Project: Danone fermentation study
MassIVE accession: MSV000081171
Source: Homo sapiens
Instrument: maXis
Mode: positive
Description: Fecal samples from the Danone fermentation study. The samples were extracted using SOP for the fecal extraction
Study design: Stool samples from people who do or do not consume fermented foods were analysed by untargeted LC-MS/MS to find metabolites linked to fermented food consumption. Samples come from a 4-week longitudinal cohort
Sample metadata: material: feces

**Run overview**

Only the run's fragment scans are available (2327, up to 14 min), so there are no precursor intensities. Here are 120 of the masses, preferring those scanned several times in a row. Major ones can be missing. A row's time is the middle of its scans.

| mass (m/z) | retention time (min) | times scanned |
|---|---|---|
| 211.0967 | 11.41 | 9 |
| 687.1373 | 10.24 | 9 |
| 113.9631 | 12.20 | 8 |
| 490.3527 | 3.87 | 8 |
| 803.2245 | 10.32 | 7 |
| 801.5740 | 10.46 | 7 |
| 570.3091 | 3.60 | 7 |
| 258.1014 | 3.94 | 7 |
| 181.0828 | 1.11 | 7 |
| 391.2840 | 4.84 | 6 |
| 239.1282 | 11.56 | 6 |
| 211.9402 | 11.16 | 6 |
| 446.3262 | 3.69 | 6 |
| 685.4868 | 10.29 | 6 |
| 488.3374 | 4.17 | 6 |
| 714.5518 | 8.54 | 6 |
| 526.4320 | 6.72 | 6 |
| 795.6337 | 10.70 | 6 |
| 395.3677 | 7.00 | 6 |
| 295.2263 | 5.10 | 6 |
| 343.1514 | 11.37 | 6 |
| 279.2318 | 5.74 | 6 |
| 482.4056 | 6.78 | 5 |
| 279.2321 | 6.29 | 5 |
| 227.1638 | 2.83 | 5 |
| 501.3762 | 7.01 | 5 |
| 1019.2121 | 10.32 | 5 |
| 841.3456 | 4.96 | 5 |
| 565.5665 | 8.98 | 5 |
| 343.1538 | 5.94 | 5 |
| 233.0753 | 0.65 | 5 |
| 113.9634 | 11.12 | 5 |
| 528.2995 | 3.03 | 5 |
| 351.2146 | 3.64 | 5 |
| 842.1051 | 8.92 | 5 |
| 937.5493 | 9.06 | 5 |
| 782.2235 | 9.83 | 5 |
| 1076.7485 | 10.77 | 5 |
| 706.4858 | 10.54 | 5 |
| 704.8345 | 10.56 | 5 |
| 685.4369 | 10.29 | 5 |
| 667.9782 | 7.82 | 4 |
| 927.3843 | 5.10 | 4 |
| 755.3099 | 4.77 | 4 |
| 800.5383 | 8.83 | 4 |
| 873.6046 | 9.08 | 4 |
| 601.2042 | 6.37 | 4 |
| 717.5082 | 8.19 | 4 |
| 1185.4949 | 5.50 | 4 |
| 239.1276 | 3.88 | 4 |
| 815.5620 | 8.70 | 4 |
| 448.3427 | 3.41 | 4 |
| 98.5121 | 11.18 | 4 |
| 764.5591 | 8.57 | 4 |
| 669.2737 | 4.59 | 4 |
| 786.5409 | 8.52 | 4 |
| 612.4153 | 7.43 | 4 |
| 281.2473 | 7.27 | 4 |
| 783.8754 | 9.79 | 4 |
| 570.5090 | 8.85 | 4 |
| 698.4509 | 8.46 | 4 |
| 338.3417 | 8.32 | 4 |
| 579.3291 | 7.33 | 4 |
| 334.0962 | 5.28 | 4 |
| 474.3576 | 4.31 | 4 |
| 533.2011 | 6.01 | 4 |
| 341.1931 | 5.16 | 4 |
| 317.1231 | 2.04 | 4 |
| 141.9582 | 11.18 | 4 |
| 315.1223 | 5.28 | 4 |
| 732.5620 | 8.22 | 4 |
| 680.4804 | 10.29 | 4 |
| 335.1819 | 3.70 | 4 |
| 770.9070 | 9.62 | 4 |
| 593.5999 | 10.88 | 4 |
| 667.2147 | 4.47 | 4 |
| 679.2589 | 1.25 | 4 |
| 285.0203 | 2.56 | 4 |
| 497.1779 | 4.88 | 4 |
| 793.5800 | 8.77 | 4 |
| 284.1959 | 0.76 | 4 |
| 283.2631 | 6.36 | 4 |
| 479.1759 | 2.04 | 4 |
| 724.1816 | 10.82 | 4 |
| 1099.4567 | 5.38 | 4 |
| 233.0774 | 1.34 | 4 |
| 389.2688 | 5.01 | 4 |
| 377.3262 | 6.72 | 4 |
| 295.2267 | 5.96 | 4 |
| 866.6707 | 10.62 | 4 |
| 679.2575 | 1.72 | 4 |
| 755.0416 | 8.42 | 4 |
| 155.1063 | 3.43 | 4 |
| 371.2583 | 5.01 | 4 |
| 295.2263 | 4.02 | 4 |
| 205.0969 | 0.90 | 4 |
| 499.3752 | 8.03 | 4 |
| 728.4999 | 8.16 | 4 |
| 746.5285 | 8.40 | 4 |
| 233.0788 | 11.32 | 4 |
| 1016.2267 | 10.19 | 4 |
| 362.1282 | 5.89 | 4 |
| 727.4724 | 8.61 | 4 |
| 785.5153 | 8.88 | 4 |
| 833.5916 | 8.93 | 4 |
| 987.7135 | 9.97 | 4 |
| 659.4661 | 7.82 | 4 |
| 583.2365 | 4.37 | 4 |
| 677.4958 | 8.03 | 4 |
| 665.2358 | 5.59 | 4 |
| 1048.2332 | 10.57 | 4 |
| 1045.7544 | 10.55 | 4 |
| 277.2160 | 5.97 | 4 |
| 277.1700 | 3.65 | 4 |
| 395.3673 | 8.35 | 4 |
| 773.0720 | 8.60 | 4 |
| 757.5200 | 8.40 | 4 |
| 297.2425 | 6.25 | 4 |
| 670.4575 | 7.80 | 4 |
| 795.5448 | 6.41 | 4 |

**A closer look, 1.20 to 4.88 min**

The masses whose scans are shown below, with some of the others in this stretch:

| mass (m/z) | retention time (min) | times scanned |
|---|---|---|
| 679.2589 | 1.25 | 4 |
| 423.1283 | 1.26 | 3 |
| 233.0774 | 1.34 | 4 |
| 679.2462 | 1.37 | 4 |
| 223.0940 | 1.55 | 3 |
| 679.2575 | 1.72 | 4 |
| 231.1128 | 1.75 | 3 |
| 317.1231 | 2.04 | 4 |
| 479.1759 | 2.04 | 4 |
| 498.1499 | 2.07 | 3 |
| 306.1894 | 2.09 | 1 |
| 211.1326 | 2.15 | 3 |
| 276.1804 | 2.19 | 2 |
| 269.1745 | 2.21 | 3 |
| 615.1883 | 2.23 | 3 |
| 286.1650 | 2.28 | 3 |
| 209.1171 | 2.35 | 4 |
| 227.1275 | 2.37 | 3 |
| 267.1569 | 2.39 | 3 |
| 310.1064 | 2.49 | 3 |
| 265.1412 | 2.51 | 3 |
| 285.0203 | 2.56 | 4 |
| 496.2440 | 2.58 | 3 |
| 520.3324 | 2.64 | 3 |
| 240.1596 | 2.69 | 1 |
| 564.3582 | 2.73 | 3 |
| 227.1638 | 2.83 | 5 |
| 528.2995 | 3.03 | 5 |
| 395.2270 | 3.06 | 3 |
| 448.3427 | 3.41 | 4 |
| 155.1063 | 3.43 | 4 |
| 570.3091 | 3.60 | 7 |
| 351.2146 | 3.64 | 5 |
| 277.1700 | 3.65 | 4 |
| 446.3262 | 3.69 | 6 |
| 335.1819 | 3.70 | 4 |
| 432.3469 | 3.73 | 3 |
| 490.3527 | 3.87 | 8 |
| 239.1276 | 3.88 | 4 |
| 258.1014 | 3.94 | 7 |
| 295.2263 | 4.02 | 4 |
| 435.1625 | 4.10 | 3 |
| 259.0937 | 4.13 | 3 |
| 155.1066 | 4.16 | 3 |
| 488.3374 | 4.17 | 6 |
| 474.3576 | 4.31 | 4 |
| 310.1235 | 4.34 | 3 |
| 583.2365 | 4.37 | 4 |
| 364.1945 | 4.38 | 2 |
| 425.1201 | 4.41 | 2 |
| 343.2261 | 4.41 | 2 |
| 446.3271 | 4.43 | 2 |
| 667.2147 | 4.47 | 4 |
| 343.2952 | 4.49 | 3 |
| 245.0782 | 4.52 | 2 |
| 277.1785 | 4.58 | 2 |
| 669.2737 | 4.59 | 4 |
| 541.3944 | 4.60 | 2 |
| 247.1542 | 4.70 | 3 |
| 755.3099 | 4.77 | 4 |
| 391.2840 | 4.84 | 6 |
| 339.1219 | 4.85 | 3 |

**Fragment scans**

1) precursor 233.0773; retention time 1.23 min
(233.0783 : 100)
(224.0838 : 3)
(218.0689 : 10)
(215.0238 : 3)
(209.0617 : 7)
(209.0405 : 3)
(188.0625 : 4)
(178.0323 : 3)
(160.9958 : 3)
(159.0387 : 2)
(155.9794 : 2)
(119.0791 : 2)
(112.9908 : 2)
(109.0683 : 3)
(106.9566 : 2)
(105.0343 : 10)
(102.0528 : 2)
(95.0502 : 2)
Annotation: Best ion formula, uncertain: C11H14NaO4+. This scan alone may not settle the call.

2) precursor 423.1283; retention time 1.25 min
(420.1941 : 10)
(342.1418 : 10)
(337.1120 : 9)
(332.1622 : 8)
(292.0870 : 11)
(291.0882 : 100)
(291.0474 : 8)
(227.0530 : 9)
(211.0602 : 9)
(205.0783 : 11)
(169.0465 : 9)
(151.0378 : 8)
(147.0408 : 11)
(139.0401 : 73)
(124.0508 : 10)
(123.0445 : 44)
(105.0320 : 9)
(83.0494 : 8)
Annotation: Ion formula C20H23O10+; adduct and structure open.

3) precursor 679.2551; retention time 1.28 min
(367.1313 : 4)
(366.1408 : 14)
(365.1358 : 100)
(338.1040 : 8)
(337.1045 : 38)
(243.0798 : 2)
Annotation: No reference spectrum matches. Formula candidates: C28H43N2O17+ 0.12.

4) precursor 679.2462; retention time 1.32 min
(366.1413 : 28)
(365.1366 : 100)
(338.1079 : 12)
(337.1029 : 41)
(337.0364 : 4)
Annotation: Best ion formula, uncertain: C35H35N8O5S+. This scan alone may not settle the call.
Ranked candidates for C35H34N8O5S [M+H]+: [C-]#[N+]C(=Cc1cc2c(s1)-c1ccc(N(C)CCOC(=O)NCc3ccc(COc4nc(N)nc5nc[nH]c45)cc3)cc1C2(C)C)C(=O)OC, p=0.19; COC(=O)C(C#N)=Cc1cc2c(s1)-c1ccc(N(C)CCOC(=O)NCc3ccc(COc4nc(N)nc5nc[nH]c45)cc3)cc1C2(C)C, p=0.07; something else, p=0.74

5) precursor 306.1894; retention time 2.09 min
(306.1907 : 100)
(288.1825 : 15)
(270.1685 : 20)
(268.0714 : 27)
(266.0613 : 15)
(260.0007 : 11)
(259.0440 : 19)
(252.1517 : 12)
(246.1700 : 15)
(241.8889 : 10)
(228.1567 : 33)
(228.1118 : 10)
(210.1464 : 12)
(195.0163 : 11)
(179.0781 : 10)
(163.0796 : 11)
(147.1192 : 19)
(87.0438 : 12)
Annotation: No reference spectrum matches. No formula scored well. Neutral losses: 2 H2O to 270.1685. Low-mass fragments fit 87.0438 C4H7O2+.

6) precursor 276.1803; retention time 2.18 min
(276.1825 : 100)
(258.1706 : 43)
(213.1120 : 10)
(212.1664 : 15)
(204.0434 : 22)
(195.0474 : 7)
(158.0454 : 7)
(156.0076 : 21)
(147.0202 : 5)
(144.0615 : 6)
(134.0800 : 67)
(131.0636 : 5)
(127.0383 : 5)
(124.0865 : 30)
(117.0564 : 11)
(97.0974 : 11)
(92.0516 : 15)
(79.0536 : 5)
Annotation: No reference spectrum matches. No formula scored well. Neutral losses: H2O to 258.1706. Low-mass fragments fit 124.0865 C6H10N3+.

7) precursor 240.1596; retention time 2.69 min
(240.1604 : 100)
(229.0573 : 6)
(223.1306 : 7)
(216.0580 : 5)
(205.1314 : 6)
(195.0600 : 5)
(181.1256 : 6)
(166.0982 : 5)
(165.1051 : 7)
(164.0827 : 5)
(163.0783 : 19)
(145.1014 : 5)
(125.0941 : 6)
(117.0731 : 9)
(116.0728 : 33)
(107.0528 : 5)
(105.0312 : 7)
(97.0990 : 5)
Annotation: Best ion formula, uncertain: C13H22NO3+.

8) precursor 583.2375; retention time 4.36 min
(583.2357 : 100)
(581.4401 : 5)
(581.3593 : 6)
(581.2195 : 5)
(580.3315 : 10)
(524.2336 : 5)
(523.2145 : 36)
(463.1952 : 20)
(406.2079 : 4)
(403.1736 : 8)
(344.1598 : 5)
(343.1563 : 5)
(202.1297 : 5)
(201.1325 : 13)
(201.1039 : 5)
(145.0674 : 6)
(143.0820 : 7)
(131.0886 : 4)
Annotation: Best ion formula, uncertain: C26H40NaO13+. This scan alone may not settle the call.

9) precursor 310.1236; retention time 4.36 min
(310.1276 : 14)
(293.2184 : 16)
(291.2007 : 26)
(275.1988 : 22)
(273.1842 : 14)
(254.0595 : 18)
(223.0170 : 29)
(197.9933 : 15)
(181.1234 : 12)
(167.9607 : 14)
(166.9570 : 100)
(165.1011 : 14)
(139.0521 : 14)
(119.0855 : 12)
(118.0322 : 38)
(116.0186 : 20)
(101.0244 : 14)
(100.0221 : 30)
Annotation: Likely formula C12H24NO4PS ([M+H]+, ion C12H25NO4PS+). This scan alone may not settle the call.
Peaks: m/z 100.0221 C4H6NS+; m/z 118.0322 C4H8NOS+; m/z 119.0855 C9H11+; m/z 139.0521 C4H12O3P+; m/z 166.9570 C3H4O4PS+; m/z 254.0595 C8H17NO4PS+ (C4H8 lost)

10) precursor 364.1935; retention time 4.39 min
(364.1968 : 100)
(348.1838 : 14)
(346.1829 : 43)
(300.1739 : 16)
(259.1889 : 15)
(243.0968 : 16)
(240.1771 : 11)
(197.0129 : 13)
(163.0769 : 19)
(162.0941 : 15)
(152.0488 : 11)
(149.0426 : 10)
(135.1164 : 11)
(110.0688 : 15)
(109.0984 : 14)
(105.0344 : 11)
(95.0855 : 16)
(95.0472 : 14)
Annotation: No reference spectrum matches. No formula scored well. Neutral losses: H2O to 346.1829. Low-mass fragments fit 135.1164 C10H15+, 95.0855 C7H11+.

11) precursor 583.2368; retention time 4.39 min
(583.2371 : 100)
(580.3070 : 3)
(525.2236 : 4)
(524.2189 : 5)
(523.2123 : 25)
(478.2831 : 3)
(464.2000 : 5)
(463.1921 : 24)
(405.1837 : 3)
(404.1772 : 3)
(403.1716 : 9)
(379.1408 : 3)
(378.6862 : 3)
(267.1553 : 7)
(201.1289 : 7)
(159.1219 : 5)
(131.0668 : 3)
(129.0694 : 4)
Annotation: Ion formula C26H40NaO13+; adduct and structure open. This scan alone may not settle the call.
Peaks: m/z 129.0694 C10H9+; m/z 267.1553 C13H24NaO4+; m/z 403.1716 C20H28NaO7+; m/z 463.1921 C22H32NaO9+; m/z 464.2000 C22H33NaO9+•; m/z 523.2123 C24H36NaO11+ (C2H4O2 lost); m/z 583.2371 C26H40NaO13+ precursor

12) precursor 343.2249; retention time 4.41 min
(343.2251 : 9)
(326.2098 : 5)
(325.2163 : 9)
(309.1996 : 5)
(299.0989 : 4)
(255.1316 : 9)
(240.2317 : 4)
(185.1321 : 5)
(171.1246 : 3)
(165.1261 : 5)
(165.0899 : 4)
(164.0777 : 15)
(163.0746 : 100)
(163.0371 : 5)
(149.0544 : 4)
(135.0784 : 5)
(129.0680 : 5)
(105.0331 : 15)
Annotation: [M+Na]+ of C20H32O3; best candidate, uncertain: Grindelic acid, CC1=CCC2C(C)(C)CCCC2(C)C12CCC(C)(CC(=O)O)O2. Class: Prenol lipids.
Peaks: m/z 105.0331 C7H5O+; m/z 135.0784 C7H12NaO+; m/z 163.0371 C7H8NaO3+; m/z 163.0746 C10H11O2+; m/z 185.1321 C14H17+; m/z 343.2251 C20H32NaO3+ precursor
Ranked candidates for C20H32O3 [M+Na]+: Grindelic acid, CC1=CCC2C(C)(C)CCCC2(C)C12CCC(C)(CC(=O)O)O2, p=0.60; something else, p=0.40

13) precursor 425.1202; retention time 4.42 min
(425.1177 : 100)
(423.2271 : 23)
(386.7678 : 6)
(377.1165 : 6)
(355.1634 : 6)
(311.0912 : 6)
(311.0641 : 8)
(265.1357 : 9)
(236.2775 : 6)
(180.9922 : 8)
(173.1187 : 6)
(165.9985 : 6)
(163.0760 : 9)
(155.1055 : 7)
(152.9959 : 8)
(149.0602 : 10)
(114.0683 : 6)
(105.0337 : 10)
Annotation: Best ion formula, uncertain: C21H22NaO8+. This scan alone may not settle the call.

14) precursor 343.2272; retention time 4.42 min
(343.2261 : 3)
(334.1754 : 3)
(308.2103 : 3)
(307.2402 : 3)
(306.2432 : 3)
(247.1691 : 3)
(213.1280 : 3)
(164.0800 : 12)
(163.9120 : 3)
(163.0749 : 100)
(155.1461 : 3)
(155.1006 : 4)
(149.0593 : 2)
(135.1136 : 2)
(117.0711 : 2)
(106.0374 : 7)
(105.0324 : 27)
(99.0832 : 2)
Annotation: Best ion formula, uncertain: C22H31O3+.
Peaks: m/z 105.0324 C7H5O+; m/z 163.0749 C10H11O2+; m/z 343.2261 C22H31O3+ precursor

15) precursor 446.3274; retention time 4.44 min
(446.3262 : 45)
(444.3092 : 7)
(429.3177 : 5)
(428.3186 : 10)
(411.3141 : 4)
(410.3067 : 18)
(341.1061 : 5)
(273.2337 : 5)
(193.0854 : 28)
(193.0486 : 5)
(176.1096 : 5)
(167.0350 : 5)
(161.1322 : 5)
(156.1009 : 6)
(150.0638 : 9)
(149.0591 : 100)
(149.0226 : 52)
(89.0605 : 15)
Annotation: Best ion formula, uncertain: C27H44NO4+.
Peaks: m/z 149.0226 C8H5O3+; m/z 149.0591 C9H9O2+; m/z 156.1009 C8H14NO2+; m/z 161.1322 C12H17+; m/z 193.0486 C10H9O4+; m/z 193.0854 C11H13O3+; m/z 410.3067 C27H40NO2+ (2 H2O lost); m/z 446.3262 C27H44NO4+ precursor

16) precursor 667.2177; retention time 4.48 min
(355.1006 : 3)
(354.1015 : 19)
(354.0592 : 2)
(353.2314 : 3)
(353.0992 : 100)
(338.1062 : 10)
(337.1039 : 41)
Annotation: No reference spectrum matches. No formula scored well.

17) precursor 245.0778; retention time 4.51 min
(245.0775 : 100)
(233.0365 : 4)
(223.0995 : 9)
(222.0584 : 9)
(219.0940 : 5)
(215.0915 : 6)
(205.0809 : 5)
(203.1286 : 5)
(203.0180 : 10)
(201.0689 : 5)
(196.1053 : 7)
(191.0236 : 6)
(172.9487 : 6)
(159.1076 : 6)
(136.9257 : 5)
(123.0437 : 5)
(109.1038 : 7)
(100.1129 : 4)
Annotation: Best ion formula, uncertain: C12H14NaO4+. This scan alone may not settle the call.

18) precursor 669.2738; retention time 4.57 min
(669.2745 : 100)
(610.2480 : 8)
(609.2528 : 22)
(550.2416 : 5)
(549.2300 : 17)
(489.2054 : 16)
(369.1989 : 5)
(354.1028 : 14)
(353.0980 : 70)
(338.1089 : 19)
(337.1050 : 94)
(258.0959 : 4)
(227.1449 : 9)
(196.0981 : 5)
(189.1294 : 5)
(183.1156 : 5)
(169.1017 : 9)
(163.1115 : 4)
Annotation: Best ion formula, uncertain: C30H46NaO15+. This scan alone may not settle the call.
Peaks: m/z 163.1115 C11H15O+; m/z 169.1017 C13H13+; m/z 669.2745 C30H46NaO15+ precursor

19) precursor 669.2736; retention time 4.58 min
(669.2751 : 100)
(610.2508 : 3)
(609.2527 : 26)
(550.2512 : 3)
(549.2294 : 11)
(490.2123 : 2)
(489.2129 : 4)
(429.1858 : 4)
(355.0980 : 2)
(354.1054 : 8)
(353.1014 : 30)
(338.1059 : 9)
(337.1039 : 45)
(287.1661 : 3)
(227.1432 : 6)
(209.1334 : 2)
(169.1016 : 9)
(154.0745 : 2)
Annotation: Best ion formula, uncertain: C30H46NaO15+.
Peaks: m/z 169.1016 C13H13+; m/z 209.1334 C16H17+; m/z 227.1432 C16H19O+; m/z 353.1014 C20H17O6+; m/z 429.1858 C22H30NaO7+; m/z 549.2294 C26H38NaO11+; m/z 669.2751 C30H46NaO15+ precursor

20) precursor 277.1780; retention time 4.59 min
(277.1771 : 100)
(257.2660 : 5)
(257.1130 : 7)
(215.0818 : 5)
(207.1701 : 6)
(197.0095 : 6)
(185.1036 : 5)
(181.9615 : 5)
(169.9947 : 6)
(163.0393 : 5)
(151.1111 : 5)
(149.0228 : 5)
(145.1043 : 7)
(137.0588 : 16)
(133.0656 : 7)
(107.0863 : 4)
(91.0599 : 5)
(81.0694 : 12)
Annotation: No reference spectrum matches. No formula scored well. Low-mass fragments fit 107.0863 C8H11+, 81.0694 C6H9+.

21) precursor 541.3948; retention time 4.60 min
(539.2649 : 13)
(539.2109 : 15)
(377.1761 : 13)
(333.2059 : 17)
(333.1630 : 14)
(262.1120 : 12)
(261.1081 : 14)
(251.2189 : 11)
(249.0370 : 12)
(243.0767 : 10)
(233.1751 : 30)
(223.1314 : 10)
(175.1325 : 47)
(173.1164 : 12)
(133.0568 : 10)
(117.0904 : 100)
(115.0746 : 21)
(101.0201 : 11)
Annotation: [M+H]+ of C27H56O10, probably PPG (9), CC(O)COC(C)COC(C)COC(C)COC(C)COC(C)COC(C)COC(C)COC(C)CO. Class: Organooxygen compounds.
Peaks: m/z 115.0746 C6H11O2+; m/z 117.0904 C6H13O2+; m/z 173.1164 C9H17O3+; m/z 175.1325 C9H19O3+; m/z 233.1751 C12H25O4+
Ranked candidates for C27H56O10 [M+H]+: PPG (9), CC(O)COC(C)COC(C)COC(C)COC(C)COC(C)COC(C)COC(C)COC(C)CO, p=0.83; something else, p=0.17

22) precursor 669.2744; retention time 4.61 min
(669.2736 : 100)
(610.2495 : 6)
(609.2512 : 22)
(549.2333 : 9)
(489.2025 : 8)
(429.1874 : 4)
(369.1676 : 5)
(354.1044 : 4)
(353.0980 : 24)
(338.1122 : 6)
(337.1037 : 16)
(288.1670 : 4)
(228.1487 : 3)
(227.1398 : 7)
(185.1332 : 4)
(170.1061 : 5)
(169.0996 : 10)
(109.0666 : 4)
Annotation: Best ion formula, uncertain: C30H46NaO15+. This scan alone may not settle the call.
Peaks: m/z 185.1332 C14H17+; m/z 227.1398 C14H20NaO+; m/z 228.1487 C14H21NaO+•; m/z 354.1044 C27H14O+•; m/z 369.1676 C20H26NaO5+; m/z 429.1874 C22H30NaO7+; m/z 549.2333 C28H37O11+; m/z 609.2512 C28H42NaO13+ (C2H4O2 lost); m/z 669.2736 C30H46NaO15+ precursor

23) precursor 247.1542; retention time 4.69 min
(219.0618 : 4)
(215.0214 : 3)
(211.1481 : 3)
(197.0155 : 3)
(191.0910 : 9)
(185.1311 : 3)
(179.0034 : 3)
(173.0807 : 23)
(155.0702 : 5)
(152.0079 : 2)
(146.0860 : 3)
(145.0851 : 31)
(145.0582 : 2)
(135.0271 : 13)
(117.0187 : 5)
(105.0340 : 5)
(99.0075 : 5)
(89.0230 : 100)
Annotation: [M+H]+ of C12H22O5, probably dibutyl (s)-malate, CCCCOC(=O)CC(O)C(=O)OCCCC.
Peaks: m/z 89.0230 C3H5O3+; m/z 99.0075 C4H3O3+; m/z 105.0340 C7H5O+; m/z 117.0187 C4H5O4+; m/z 145.0851 C7H13O3+; m/z 173.0807 C8H13O4+ (C4H10O lost); m/z 191.0910 C8H15O5+ (C4H8 lost)
Ranked candidates for C12H22O5 [M+H]+: dibutyl (s)-malate, CCCCOC(=O)CC(O)C(=O)OCCCC, p=0.73; something else, p=0.27

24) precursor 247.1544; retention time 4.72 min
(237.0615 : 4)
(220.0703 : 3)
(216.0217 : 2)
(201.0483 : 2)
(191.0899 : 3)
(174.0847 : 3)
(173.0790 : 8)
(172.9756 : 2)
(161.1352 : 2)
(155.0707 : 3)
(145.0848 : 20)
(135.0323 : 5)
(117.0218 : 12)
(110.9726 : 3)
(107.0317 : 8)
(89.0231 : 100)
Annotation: Likely formula C12H22O5 ([M+H]+, ion C12H23O5+). This scan alone may not settle the call.
Peaks: m/z 89.0231 C3H5O3+
Ranked candidates for C12H22O5 [M+H]+: butyl 2-(2-butoxy-2-oxoethoxy)acetate, CCCCOC(=O)COCC(=O)OCCCC, p=0.14; dibutyl (s)-malate, CCCCOC(=O)CC(O)C(=O)OCCCC, p=0.09; something else, p=0.77

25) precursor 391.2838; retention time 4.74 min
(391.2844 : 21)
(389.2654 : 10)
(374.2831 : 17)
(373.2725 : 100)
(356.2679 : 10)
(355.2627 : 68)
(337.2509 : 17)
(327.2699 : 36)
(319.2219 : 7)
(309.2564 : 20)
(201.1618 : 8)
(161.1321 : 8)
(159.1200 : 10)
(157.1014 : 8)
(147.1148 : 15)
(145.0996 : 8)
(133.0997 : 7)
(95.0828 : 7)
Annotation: Tentatively 12-Ketolithocholic acid, CC(CCC(=O)O)C1CCC2C3CCC4CC(O)CCC4(C)C3CC(=O)C12C or a related isomer (C24H38O4, [M+H]+). Class: Steroids and steroid derivatives.
Peaks: m/z 157.1014 C12H13+; m/z 161.1321 C12H17+; m/z 309.2564 C23H33+; m/z 337.2509 C24H33O+ (3 H2O lost); m/z 355.2627 C24H35O2+ (2 H2O lost); m/z 373.2725 C24H37O3+ (H2O lost); m/z 374.2831 C24H38O3+•; m/z 391.2844 C24H39O4+ precursor
Ranked candidates for C24H38O4 [M+H]+: 12-Ketolithocholic acid, CC(CCC(=O)O)C1CCC2C3CCC4CC(O)CCC4(C)C3CC(=O)C12C, p=0.16; 3beta-Hydroxy-11-oxo-5beta-cholan-24-oic Acid, CC(CCC(=O)O)C1CCC2C3CCC4CC(O)CCC4(C)C3C(=O)CC12C, p=0.05; 3a,7k-chenodeoxy-cholic-acid, CC(CCC(=O)O)C1CCC2C3C(=O)CC4CC(O)CCC4(C)C3CCC12C, p=0.04; something else, p=0.75

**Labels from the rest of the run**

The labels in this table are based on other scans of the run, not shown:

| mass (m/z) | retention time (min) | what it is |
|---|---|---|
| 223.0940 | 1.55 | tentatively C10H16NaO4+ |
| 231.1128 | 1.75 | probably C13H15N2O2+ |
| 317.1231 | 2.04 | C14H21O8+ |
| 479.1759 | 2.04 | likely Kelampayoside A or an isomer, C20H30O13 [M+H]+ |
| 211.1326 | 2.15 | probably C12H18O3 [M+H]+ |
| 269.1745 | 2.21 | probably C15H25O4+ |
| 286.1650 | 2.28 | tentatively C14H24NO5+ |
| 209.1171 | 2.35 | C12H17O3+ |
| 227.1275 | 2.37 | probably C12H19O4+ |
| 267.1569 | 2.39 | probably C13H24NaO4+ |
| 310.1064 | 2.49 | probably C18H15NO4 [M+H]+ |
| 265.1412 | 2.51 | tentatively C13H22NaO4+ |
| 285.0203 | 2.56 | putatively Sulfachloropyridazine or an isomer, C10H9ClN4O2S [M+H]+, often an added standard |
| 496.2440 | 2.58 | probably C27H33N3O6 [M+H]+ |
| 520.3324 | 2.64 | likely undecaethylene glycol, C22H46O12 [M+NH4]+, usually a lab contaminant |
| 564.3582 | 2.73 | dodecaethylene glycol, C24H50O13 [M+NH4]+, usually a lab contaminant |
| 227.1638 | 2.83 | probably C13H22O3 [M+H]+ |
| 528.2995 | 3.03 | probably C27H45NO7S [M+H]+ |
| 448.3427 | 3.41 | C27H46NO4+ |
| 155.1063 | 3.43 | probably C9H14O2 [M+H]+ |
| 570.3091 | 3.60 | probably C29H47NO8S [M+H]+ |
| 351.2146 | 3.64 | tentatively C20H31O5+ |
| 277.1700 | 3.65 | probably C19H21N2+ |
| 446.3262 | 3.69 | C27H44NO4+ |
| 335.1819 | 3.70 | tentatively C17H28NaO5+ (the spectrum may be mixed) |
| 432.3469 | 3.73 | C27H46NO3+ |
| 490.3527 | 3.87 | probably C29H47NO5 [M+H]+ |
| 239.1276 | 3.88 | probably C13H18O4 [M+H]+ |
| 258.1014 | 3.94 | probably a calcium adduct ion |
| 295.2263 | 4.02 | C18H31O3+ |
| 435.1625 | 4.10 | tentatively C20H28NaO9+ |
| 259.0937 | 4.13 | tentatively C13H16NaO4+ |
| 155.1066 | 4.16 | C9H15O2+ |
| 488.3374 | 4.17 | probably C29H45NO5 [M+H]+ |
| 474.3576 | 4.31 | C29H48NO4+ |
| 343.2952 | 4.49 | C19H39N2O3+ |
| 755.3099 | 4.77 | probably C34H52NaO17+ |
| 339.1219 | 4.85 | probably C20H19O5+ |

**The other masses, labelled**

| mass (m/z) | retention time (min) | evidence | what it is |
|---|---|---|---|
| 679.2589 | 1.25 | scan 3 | unknown |
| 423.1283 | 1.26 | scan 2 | probably C20H23O10+ |
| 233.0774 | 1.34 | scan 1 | tentatively C11H14NaO4+ |
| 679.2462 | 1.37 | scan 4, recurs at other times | tentatively C35H35N8O5S+ (perhaps background, or a peak's tail) |
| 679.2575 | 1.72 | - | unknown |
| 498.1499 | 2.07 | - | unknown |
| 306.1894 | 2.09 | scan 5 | unknown |
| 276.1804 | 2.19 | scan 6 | unknown |
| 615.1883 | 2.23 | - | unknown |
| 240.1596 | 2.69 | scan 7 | tentatively C13H22NO3+ |
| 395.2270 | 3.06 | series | likely an ethoxylated polymer, one of a series with steps of C2H4O |
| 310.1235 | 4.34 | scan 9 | probably C12H24NO4PS [M+H]+ |
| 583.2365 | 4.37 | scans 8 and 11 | tentatively C26H40NaO13+ |
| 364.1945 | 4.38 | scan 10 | unknown |
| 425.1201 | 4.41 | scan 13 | tentatively C21H22NaO8+ |
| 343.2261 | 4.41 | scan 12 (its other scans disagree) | tentatively Grindelic acid, C20H32O3 [M+Na]+ |
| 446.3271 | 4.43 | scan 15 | tentatively C27H44NO4+ |
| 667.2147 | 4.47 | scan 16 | unknown |
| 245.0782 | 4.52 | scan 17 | tentatively C12H14NaO4+ |
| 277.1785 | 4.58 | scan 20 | unknown |
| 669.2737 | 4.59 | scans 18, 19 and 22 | tentatively C30H46NaO15+ |
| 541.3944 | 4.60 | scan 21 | likely PPG (9), C27H56O10 [M+H]+, usually a lab contaminant |
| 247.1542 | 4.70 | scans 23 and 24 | likely dibutyl (s)-malate, C12H22O5 [M+H]+, usually a lab contaminant |
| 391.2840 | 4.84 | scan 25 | tentatively 12-Ketolithocholic acid or an isomer, C24H38O4 [M+H]+ |